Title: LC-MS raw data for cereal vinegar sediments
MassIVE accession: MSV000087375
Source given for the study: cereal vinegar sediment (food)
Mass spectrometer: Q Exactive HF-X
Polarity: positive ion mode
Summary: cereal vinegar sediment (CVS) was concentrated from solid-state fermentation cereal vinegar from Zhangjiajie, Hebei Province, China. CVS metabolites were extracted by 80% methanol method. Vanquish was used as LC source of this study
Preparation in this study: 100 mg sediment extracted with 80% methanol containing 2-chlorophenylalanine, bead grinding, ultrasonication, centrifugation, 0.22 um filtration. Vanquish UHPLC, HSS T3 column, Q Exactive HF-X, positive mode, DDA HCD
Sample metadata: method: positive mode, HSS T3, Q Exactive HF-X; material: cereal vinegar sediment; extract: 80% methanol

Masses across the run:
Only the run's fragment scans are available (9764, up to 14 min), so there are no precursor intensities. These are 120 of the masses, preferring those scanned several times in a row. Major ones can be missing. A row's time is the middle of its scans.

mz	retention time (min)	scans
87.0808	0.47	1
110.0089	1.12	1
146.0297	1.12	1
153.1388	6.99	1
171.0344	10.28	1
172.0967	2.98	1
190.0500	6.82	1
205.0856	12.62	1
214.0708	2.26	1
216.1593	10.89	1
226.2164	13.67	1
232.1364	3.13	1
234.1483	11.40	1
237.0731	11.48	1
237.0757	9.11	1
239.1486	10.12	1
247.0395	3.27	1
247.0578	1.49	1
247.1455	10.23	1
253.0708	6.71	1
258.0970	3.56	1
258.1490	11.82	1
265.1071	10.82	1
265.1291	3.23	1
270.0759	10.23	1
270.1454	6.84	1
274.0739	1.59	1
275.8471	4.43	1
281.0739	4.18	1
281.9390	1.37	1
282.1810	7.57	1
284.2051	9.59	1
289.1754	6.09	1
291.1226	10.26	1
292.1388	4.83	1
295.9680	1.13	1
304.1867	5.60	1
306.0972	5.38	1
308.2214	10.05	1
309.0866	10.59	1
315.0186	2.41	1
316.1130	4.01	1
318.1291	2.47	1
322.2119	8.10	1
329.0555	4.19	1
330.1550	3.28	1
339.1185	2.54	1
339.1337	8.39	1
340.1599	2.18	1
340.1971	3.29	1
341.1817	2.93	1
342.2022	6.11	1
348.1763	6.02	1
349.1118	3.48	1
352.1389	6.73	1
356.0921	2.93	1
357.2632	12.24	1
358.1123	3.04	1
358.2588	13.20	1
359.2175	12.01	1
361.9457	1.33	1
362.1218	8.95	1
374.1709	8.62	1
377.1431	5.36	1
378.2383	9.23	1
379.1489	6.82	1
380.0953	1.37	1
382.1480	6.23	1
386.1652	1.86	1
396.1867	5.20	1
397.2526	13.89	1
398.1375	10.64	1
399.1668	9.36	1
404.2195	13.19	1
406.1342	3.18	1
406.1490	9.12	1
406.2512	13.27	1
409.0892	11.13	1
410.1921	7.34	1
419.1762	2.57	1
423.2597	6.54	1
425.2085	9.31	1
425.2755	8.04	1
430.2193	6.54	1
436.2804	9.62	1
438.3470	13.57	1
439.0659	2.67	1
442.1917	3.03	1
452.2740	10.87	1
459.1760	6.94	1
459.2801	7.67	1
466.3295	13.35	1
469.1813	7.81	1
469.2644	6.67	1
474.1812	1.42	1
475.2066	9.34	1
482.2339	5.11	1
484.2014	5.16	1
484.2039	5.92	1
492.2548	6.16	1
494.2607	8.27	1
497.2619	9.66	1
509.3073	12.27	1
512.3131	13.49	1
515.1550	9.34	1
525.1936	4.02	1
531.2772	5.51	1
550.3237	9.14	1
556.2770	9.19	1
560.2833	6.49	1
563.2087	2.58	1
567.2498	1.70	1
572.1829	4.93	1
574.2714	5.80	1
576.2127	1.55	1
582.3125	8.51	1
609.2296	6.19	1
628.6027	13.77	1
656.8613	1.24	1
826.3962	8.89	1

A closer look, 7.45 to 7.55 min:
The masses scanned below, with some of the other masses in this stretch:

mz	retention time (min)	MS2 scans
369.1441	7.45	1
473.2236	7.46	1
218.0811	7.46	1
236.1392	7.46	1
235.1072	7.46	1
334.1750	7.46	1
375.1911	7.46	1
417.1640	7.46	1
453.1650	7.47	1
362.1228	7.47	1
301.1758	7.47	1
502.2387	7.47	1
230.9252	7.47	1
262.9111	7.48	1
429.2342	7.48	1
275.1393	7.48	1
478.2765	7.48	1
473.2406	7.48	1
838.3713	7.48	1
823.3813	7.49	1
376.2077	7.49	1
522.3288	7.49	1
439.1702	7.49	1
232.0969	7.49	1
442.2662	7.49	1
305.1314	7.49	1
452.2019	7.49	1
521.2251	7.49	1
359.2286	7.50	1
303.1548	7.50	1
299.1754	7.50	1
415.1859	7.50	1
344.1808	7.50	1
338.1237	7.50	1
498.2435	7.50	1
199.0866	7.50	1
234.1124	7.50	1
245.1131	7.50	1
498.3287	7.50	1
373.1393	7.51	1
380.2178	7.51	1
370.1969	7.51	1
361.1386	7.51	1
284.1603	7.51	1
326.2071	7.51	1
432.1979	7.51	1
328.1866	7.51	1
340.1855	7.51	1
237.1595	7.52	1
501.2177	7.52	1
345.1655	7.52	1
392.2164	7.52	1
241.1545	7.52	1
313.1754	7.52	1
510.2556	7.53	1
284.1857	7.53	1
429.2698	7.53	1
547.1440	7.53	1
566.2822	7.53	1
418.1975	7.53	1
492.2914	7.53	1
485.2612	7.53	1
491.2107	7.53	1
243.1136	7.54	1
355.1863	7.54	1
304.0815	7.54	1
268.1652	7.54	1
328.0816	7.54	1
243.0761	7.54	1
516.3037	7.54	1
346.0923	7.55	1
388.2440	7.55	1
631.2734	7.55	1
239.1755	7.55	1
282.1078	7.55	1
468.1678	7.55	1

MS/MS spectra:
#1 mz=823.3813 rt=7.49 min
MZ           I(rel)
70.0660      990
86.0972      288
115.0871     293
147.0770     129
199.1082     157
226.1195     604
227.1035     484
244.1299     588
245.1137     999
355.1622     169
Low-mass fragments fit 147.0770 C5H11N2O3+, 115.0871 C5H11N2O+, 86.0972 C5H12N+, 70.0660 C4H8N+.

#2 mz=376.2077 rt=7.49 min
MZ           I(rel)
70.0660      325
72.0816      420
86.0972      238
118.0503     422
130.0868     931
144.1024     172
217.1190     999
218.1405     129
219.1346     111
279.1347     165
C16H30N3O7+; most likely C16H29N3O7 as [M+H]+. No structure assigned. (p = 0.98).
Fragment ions:
279.1347 C14H19N2O4+
219.1346 C9H19N2O4+ (loss of C7H11NO3)
218.1405 C10H20NO4+ (loss of C6H10N2O3)
217.1190 C9H17N2O4+ (loss of C7H13NO3)
144.1024 C7H14NO2+
130.0868 C6H12NO2+
118.0503 C4H8NO3+
86.0972 C5H12N+
72.0816 C4H10N+
70.0660 C4H8N+

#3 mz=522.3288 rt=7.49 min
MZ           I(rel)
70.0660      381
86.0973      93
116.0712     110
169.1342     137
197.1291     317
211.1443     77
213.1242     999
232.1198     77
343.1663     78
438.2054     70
C26H44N5O6+; most likely C26H43N5O6 as [M+H]+. No structure assigned. (p = 0.99). Likely class: Polypeptides.
Fragment ions:
213.1242 C10H17N2O3+
211.1443 C11H19N2O2+
197.1291 C10H17N2O2+
169.1342 C9H17N2O+
116.0712 C5H10NO2+
86.0973 C5H12N+
70.0660 C4H8N+

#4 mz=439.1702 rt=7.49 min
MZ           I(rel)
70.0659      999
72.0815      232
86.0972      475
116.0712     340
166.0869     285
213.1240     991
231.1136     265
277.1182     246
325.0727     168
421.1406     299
Precursor loses C6H10O5 to 277.1182. Low-mass fragments fit 116.0712 C5H10NO2+, 86.0972 C5H12N+, 72.0815 C4H10N+, 70.0659 C4H8N+.

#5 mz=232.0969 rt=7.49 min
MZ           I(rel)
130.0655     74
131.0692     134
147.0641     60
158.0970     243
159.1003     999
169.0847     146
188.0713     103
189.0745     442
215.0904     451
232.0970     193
Best ion formula, uncertain: C13H14NO3+. This ion alone may not settle the call. Some main peaks are unassigned, so the spectrum may be mixed.

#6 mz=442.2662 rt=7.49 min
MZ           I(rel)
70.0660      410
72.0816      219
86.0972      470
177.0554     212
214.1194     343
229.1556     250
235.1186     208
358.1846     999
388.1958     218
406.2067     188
C20H36N5O6+; most likely C20H35N5O6 as [M+H]+. No structure assigned. (p = 0.84).
Fragment ions:
235.1186 C10H19O6+
229.1556 C11H21N2O3+
214.1194 C9H16N3O3+
177.0554 C10H9O3+
86.0972 C5H12N+
72.0816 C4H10N+
70.0660 C4H8N+

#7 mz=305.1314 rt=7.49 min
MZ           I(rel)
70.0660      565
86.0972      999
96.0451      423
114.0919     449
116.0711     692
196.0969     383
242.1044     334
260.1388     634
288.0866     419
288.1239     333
Low-mass fragments fit 116.0711 C5H10NO2+, 114.0919 C6H12NO+, 96.0451 C5H6NO+, 86.0972 C5H12N+, 70.0660 C4H8N+.

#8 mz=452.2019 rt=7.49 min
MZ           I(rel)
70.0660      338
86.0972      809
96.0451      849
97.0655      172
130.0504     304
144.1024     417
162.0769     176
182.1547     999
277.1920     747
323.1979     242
Best ion formula, uncertain: C21H30N3O8+. This ion alone may not settle the call. (p = 0.67).
Fragment ions:
323.1979 C17H27N2O4+ (loss of C4H3NO4)
277.1920 C16H25N2O2+ (loss of C5H5NO6)
182.1547 C11H20NO+
162.0769 C6H12NO4+
144.1024 C7H14NO2+
130.0504 C5H8NO3+
97.0655 C6H9O+
96.0451 C5H6NO+
86.0972 C5H12N+
70.0660 C4H8N+

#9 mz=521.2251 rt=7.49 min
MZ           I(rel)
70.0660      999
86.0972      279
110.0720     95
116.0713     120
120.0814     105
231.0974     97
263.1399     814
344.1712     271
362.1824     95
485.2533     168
Low-mass fragments fit 120.0814 C8H10N+, 116.0713 C5H10NO2+, 110.0720 C5H8N3+, 86.0972 C5H12N+, 70.0660 C4H8N+.

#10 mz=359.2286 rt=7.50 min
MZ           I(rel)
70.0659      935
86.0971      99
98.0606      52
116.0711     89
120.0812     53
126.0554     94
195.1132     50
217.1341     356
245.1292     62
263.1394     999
Best ion formula, uncertain: C16H31N4O5+. The call may need more than this one scan. (p = 0.63).
Fragment ions:
263.1394 C14H19N2O3+
245.1292 C14H17N2O2+
217.1341 C13H17N2O+
195.1132 C10H15N2O2+ (loss of C6H16N2O3)
126.0554 C6H8NO2+
120.0812 C8H10N+
116.0711 C5H10NO2+
98.0606 C5H8NO+
86.0971 C5H12N+
70.0659 C4H8N+

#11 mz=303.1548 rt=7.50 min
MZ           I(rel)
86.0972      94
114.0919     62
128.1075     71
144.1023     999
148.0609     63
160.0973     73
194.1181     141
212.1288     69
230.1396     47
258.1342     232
Composition C13H23N2O6+; not identified further. (p = 0.98).
Fragment ions:
258.1342 C12H20NO5+ (loss of CH3NO)
230.1396 C11H20NO4+ (loss of C2H3NO2)
212.1288 C11H18NO3+ (loss of C2H5NO3)
194.1181 C11H16NO2+ (loss of C2H7NO4)
160.0973 C7H14NO3+ (loss of C6H9NO3)
148.0609 C5H10NO4+ (loss of C8H13NO2)
144.1023 C7H14NO2+ (loss of C6H9NO4)
128.1075 C7H14NO+ (loss of C6H9NO5)
114.0919 C6H12NO+ (loss of C7H11NO5)
86.0972 C5H12N+

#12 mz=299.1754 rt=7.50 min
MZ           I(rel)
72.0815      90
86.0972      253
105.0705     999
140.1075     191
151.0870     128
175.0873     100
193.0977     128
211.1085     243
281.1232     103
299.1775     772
Ranked ion formulas (unconfirmed): C18H23N2O2+ 0.54. Top candidate: [M+H]+ of C18H22N2O2. Under C18H23N2O2+: assigned ions: 193.0977 C10H13N2O2+, 175.0873 C10H11N2O+, 151.0870 C8H11N2O+, 140.1075 C8H14NO+, 105.0705 C8H9+, 86.0972 C5H12N+, 72.0815 C4H10N+.

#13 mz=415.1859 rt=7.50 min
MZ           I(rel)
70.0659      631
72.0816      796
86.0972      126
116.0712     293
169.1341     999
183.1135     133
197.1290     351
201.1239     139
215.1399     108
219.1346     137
Best ion formula, uncertain: C22H27N2O6+. (p = 0.56).
Fragment ions:
219.1346 C9H19N2O4+ (loss of C13H8O2)
215.1399 C10H19N2O3+
201.1239 C9H17N2O3+
197.1290 C10H17N2O2+
183.1135 C9H15N2O2+
169.1341 C9H17N2O+
116.0712 C5H10NO2+
86.0972 C5H12N+
72.0816 C4H10N+
70.0659 C4H8N+

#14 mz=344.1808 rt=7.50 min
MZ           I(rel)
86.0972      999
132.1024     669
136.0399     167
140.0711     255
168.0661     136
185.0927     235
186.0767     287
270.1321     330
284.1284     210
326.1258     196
Best ion formula, uncertain: C15H26N3O6+. (p = 0.52).
Fragment ions:
186.0767 C8H12NO4+ (loss of C7H14N2O2)
185.0927 C8H13N2O3+ (loss of C7H13NO3)
168.0661 C8H10NO3+ (loss of C7H16N2O3)
140.0711 C7H10NO2+
136.0399 C7H6NO2+
132.1024 C6H14NO2+
86.0972 C5H12N+

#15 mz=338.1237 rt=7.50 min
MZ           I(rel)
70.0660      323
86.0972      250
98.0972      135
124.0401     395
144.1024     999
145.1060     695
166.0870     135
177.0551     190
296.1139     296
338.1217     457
Best ion formula, uncertain: C16H20NO7+. (p = 0.84).
Fragment ions:
338.1217 C16H20NO7+ (precursor)
296.1139 C14H18NO6+ (loss of C2H2O)
177.0551 C10H9O3+ (loss of C6H11NO4)
166.0870 C9H12NO2+ (loss of C7H8O5)
144.1024 C7H14NO2+ (loss of C9H6O5)
124.0401 C6H6NO2+
98.0972 C6H12N+
86.0972 C5H12N+
70.0660 C4H8N+

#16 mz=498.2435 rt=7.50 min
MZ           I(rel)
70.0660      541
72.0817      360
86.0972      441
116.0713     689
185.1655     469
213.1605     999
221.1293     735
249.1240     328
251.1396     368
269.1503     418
Low-mass fragments fit 116.0713 C5H10NO2+, 86.0972 C5H12N+, 72.0817 C4H10N+, 70.0660 C4H8N+. Ranked ion formulas (unconfirmed): C23H36N3O9+ 0.10.

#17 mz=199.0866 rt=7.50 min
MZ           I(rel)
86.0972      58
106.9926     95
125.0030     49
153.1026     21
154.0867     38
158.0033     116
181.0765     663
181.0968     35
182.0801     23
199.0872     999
C12H11N2O+; most likely C12H10N2O as [M+H]+. No structure assigned. (p = 0.96).
Fragment ions:
199.0872 C12H11N2O+ (precursor)
181.0765 C12H9N2+ (loss of H2O)
Structure candidates for C12H10N2O [M+H]+, most likely first:
OCc1nccc2c1[nH]c1ccccc12 0.07
9H-pyrido[3,4-b]indol-3-ylmethanol, OCc1cc2c(cn1)[nH]c1ccccc12 0.05
4-Nitrosodiphenylamine, O=Nc1ccc(Nc2ccccc2)cc1 0.03
none of these 0.85

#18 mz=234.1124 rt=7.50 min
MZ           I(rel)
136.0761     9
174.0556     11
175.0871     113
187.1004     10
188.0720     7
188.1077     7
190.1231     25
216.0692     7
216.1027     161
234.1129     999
C13H16NO3+; most likely C13H15NO3 as [M+H]+. No structure assigned. (p = 0.74).
Fragment ions:
234.1129 C13H16NO3+ (precursor)
216.1027 C13H14NO2+ (loss of H2O)
190.1231 C12H16NO+ (loss of CO2)
188.1077 C12H14NO+ (loss of CH2O2)
188.0720 C11H10NO2+ (loss of C2H6O)
174.0556 C10H8NO2+ (loss of C3H8O)
136.0761 C8H10NO+ (loss of C5H6O2)

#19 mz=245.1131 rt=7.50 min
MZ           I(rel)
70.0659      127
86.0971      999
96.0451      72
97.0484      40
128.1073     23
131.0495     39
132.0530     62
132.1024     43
Best ion formula, uncertain: C10H17N2O5+. (p = 0.63).
Fragment ions:
132.1024 C6H14NO2+ (loss of C4H3NO3)
96.0451 C5H6NO+ (loss of C5H11NO4)
86.0971 C5H12N+ (loss of C5H5NO5)
70.0659 C4H8N+ (loss of C6H9NO5)

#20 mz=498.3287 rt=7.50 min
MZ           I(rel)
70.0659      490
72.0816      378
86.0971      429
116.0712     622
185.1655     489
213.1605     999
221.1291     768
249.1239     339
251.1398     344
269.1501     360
C24H44N5O6+; most likely C24H43N5O6 as [M+H]+. No structure assigned. (p = 0.95). Likely class: Polypeptides.
Fragment ions:
269.1501 C13H21N2O4+
251.1398 C13H19N2O3+
249.1239 C13H17N2O3+
221.1291 C12H17N2O2+
213.1605 C11H21N2O2+
185.1655 C10H21N2O+
116.0712 C5H10NO2+
86.0971 C5H12N+
72.0816 C4H10N+
70.0659 C4H8N+

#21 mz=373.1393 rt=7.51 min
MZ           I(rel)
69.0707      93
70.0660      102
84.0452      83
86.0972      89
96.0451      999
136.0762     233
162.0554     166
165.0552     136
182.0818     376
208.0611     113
Best ion formula, uncertain: C19H21N2O6+. (p = 0.56).
Fragment ions:
208.0611 C10H10NO4+ (loss of C9H11NO2)
182.0818 C9H12NO3+ (loss of C10H9NO3)
165.0552 C9H9O3+
162.0554 C9H8NO2+
136.0762 C8H10NO+
96.0451 C5H6NO+
86.0972 C5H12N+
84.0452 C4H6NO+
70.0660 C4H8N+
69.0707 C5H9+

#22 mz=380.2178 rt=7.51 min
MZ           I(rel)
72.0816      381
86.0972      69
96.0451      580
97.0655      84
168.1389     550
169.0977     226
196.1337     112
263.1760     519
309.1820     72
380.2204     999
Best ion formula, uncertain: C19H30N3O5+. (p = 0.51).
Fragment ions:
380.2204 C19H30N3O5+ (precursor)
309.1820 C16H25N2O4+ (loss of C3H5NO)
263.1760 C15H23N2O2+ (loss of C4H7NO3)
196.1337 C11H18NO2+ (loss of C8H12N2O3)
169.0977 C8H13N2O2+
168.1389 C10H18NO+
97.0655 C6H9O+
96.0451 C5H6NO+
86.0972 C5H12N+
72.0816 C4H10N+

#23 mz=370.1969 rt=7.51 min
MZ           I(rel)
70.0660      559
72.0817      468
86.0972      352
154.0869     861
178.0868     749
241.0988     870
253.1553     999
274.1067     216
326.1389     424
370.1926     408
Best ion formula, uncertain: C17H28N3O6+. (p = 0.51).
Fragment ions:
253.1553 C13H21N2O3+ (loss of C4H7NO3)
241.0988 C14H13N2O2+
178.0868 C10H12NO2+ (loss of C7H16N2O4)
154.0869 C8H12NO2+
86.0972 C5H12N+
72.0817 C4H10N+
70.0660 C4H8N+

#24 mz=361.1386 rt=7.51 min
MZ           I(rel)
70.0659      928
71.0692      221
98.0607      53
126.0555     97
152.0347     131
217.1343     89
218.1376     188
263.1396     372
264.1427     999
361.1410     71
Low-mass fragments fit 126.0555 C6H8NO2+, 98.0607 C5H8NO+, 70.0659 C4H8N+.

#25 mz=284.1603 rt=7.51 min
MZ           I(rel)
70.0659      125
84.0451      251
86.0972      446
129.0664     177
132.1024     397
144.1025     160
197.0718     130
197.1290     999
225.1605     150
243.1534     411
Best ion formula, uncertain: C13H22N3O4+. (p = 0.56).
Fragment ions:
225.1605 C12H21N2O2+ (loss of CHNO2)
197.1290 C10H17N2O2+ (loss of C3H5NO2)
144.1025 C7H14NO2+ (loss of C6H8N2O2)
132.1024 C6H14NO2+ (loss of C7H8N2O2)
129.0664 C5H9N2O2+ (loss of C8H13NO2)
86.0972 C5H12N+ (loss of C8H10N2O4)
84.0451 C4H6NO+
70.0659 C4H8N+

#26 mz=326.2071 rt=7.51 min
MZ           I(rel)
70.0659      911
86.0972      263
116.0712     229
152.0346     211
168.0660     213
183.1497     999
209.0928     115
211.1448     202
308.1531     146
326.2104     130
C16H28N3O4+; most likely C16H27N3O4 as [M+H]+. No structure assigned. (p = 0.90). Likely class: Carboxylic acids and derivatives.
Fragment ions:
326.2104 C16H28N3O4+ (precursor)
211.1448 C11H19N2O2+ (loss of C5H9NO2)
209.0928 C10H13N2O3+ (loss of C6H15NO)
183.1497 C10H19N2O+ (loss of C6H9NO3)
168.0660 C8H10NO3+ (loss of C8H18N2O)
152.0346 C7H6NO3+ (loss of C9H22N2O)
116.0712 C5H10NO2+
86.0972 C5H12N+
70.0659 C4H8N+
Structure candidates for C16H27N3O4 [M+H]+, most likely first:
Pro-Leu-Pro, CC(C)CC(NC(=O)C1CCCN1)C(=O)N1CCCC1C(=O)O 0.21
Pro-Ile-Pro, CCC(C)C(NC(=O)C1CCCN1)C(=O)N1CCCC1C(=O)O 0.18
none of these 0.61

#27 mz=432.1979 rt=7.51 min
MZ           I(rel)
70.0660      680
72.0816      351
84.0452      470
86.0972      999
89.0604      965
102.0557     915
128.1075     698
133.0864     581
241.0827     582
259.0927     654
Low-mass fragments fit 133.0864 C6H13O3+, 128.1075 C7H14NO+, 102.0557 C4H8NO2+, 89.0604 C4H9O2+, 86.0972 C5H12N+, 84.0452 C4H6NO+, 72.0816 C4H10N+, 70.0660 C4H8N+. Ranked ion formulas (unconfirmed): C18H30N3O9+ 0.14.

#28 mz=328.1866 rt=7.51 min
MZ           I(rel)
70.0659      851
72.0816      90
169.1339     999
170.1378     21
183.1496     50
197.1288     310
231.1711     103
C15H26N3O5+; most likely C15H25N3O5 as [M+H]+. No structure assigned. (p = 0.94).
Fragment ions:
231.1711 C11H23N2O3+ (loss of C4H3NO2)
197.1288 C10H17N2O2+ (loss of C5H9NO3)
183.1496 C10H19N2O+ (loss of C5H7NO4)
169.1339 C9H17N2O+ (loss of C6H9NO4)
72.0816 C4H10N+
70.0659 C4H8N+

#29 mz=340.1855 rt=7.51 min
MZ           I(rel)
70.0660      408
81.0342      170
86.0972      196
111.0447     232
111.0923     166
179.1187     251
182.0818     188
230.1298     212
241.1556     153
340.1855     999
Low-mass fragments fit 111.0923 C6H11N2+, 111.0447 C6H7O2+, 86.0972 C5H12N+, 81.0342 C5H5O+, 70.0660 C4H8N+. Ranked ion formulas (unconfirmed): C16H26N3O5+ 0.33.

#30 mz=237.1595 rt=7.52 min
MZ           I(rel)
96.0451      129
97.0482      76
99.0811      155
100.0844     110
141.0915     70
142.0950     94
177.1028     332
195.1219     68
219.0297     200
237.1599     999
Best ion formula, uncertain: C13H21N2O2+. This ion alone may not settle the call. (p = 0.56).
Fragment ions:
237.1599 C13H21N2O2+ (precursor)
177.1028 C10H13N2O+ (loss of C3H8O)
141.0915 C8H13O2+ (loss of C5H8N2)
99.0811 C6H11O+ (loss of C7H10N2O)
96.0451 C5H6NO+ (loss of C8H15NO)

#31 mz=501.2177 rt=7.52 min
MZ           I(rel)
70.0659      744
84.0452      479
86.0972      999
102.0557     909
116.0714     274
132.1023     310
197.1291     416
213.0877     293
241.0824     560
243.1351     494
C21H33N4O10+; most likely C21H32N4O10 as [M+H]+. No structure assigned. (p = 0.85).
Fragment ions:
243.1351 C11H19N2O4+
241.0824 C10H13N2O5+
213.0877 C9H13N2O4+
197.1291 C10H17N2O2+
132.1023 C6H14NO2+
116.0714 C5H10NO2+
102.0557 C4H8NO2+
86.0972 C5H12N+
84.0452 C4H6NO+
70.0659 C4H8N+

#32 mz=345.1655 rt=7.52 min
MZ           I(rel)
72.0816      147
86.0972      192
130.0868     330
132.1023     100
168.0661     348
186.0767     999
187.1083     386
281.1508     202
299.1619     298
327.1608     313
C15H25N2O7+; most likely C15H24N2O7 as [M+H]+. No structure assigned. (p = 0.97). Likely class: Carboxylic acids and derivatives.
Fragment ions:
299.1619 C14H23N2O5+ (loss of CH2O2)
281.1508 C14H21N2O4+ (loss of CH2O2 + H2O)
187.1083 C8H15N2O3+ (loss of C7H10O4)
186.0767 C8H12NO4+ (loss of C7H13NO3)
168.0661 C8H10NO3+ (loss of C7H15NO4)
132.1023 C6H14NO2+
130.0868 C6H12NO2+
86.0972 C5H12N+
72.0816 C4H10N+

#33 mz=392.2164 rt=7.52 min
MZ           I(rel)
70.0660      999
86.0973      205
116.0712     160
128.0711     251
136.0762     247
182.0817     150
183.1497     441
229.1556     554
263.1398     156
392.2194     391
Best ion formula, uncertain: C20H30N3O5+. (p = 0.53).
Fragment ions:
392.2194 C20H30N3O5+ (precursor)
263.1398 C14H19N2O3+ (loss of C6H11NO2)
229.1556 C11H21N2O3+ (loss of C9H9NO2)
183.1497 C10H19N2O+
182.0817 C9H12NO3+
136.0762 C8H10NO+
128.0711 C6H10NO2+
116.0712 C5H10NO2+
86.0973 C5H12N+
70.0660 C4H8N+

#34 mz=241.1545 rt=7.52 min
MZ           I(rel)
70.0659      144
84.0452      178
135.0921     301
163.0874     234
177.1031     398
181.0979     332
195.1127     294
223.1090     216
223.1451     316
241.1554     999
Composition C12H21N2O3+; not identified further. (p = 0.98).
Fragment ions:
241.1554 C12H21N2O3+ (precursor)
223.1451 C12H19N2O2+ (loss of H2O)
181.0979 C9H13N2O2+ (loss of C3H8O)
177.1031 C10H13N2O+
163.0874 C9H11N2O+
135.0921 C8H11N2+ (loss of C4H10O3)
84.0452 C4H6NO+ (loss of C8H15NO2)
70.0659 C4H8N+ (loss of C8H13NO3)

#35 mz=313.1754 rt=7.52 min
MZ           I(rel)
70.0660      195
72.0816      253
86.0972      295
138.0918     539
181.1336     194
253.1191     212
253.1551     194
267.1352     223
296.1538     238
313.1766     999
Composition C15H25N2O5+; not identified further. (p = 0.97).
Fragment ions:
313.1766 C15H25N2O5+ (precursor)
267.1352 C13H19N2O4+ (loss of C2H6O)
253.1551 C13H21N2O3+ (loss of C2H4O2)
253.1191 C12H17N2O4+ (loss of C3H8O)
181.1336 C10H17N2O+ (loss of C5H8O4)
138.0918 C8H12NO+ (loss of C7H13NO4)
86.0972 C5H12N+
72.0816 C4H10N+
70.0660 C4H8N+

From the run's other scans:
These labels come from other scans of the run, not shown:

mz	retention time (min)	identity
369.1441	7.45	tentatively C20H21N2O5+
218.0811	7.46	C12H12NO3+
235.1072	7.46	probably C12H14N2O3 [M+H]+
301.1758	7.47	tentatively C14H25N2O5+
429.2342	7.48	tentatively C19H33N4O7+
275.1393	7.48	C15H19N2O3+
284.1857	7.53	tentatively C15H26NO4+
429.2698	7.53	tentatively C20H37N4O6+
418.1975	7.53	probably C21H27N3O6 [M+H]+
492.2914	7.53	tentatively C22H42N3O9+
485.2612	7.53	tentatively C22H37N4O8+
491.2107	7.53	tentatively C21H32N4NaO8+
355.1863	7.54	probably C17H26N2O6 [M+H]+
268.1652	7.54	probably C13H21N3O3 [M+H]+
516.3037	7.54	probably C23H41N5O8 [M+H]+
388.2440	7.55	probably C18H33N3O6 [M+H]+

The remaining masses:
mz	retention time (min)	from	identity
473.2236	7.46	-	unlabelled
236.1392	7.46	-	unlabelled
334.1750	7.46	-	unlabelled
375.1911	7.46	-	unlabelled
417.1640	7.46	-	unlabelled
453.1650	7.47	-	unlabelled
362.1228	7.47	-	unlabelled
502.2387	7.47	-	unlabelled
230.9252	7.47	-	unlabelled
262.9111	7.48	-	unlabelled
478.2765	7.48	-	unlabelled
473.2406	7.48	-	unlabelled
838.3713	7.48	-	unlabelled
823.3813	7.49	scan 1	unlabelled
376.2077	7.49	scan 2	probably C16H29N3O7 [M+H]+
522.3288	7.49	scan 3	probably C26H43N5O6 [M+H]+
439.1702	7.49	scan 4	unlabelled
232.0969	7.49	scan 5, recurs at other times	tentatively C13H14NO3+ (the spectrum may be mixed) (perhaps background, or a peak's tail)
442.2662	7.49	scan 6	probably C20H35N5O6 [M+H]+
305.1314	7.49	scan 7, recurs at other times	unlabelled (perhaps background, or a peak's tail)
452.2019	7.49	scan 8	tentatively C21H30N3O8+
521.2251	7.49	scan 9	unlabelled
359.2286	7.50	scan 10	tentatively C16H31N4O5+
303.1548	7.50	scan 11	C13H23N2O6+
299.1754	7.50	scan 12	unlabelled
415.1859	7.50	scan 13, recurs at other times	tentatively C22H27N2O6+ (perhaps background, or a peak's tail)
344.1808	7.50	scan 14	tentatively C15H26N3O6+
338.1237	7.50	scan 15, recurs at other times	tentatively C16H20NO7+ (perhaps background, or a peak's tail)
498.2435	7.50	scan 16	unlabelled
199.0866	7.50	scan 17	probably C12H10N2O [M+H]+
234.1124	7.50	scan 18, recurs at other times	probably C13H15NO3 [M+H]+ (perhaps background, or a peak's tail)
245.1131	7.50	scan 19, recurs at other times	tentatively C10H17N2O5+ (perhaps background, or a peak's tail)
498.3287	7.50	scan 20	probably C24H43N5O6 [M+H]+
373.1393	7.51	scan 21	tentatively C19H21N2O6+
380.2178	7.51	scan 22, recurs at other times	tentatively C19H30N3O5+ (perhaps background, or a peak's tail)
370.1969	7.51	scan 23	tentatively C17H28N3O6+
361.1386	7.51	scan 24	unlabelled
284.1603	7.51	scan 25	tentatively C13H22N3O4+
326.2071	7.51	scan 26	probably C16H27N3O4 [M+H]+
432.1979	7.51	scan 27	unlabelled
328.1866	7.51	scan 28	probably C15H25N3O5 [M+H]+
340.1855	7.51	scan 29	unlabelled
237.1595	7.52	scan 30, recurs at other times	tentatively C13H21N2O2+ (perhaps background, or a peak's tail)
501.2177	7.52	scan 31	probably C21H32N4O10 [M+H]+
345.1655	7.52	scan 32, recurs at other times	probably C15H24N2O7 [M+H]+ (perhaps background, or a peak's tail)
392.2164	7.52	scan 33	tentatively C20H30N3O5+
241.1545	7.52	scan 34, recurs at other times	C12H21N2O3+ (perhaps background, or a peak's tail)
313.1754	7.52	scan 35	C15H25N2O5+
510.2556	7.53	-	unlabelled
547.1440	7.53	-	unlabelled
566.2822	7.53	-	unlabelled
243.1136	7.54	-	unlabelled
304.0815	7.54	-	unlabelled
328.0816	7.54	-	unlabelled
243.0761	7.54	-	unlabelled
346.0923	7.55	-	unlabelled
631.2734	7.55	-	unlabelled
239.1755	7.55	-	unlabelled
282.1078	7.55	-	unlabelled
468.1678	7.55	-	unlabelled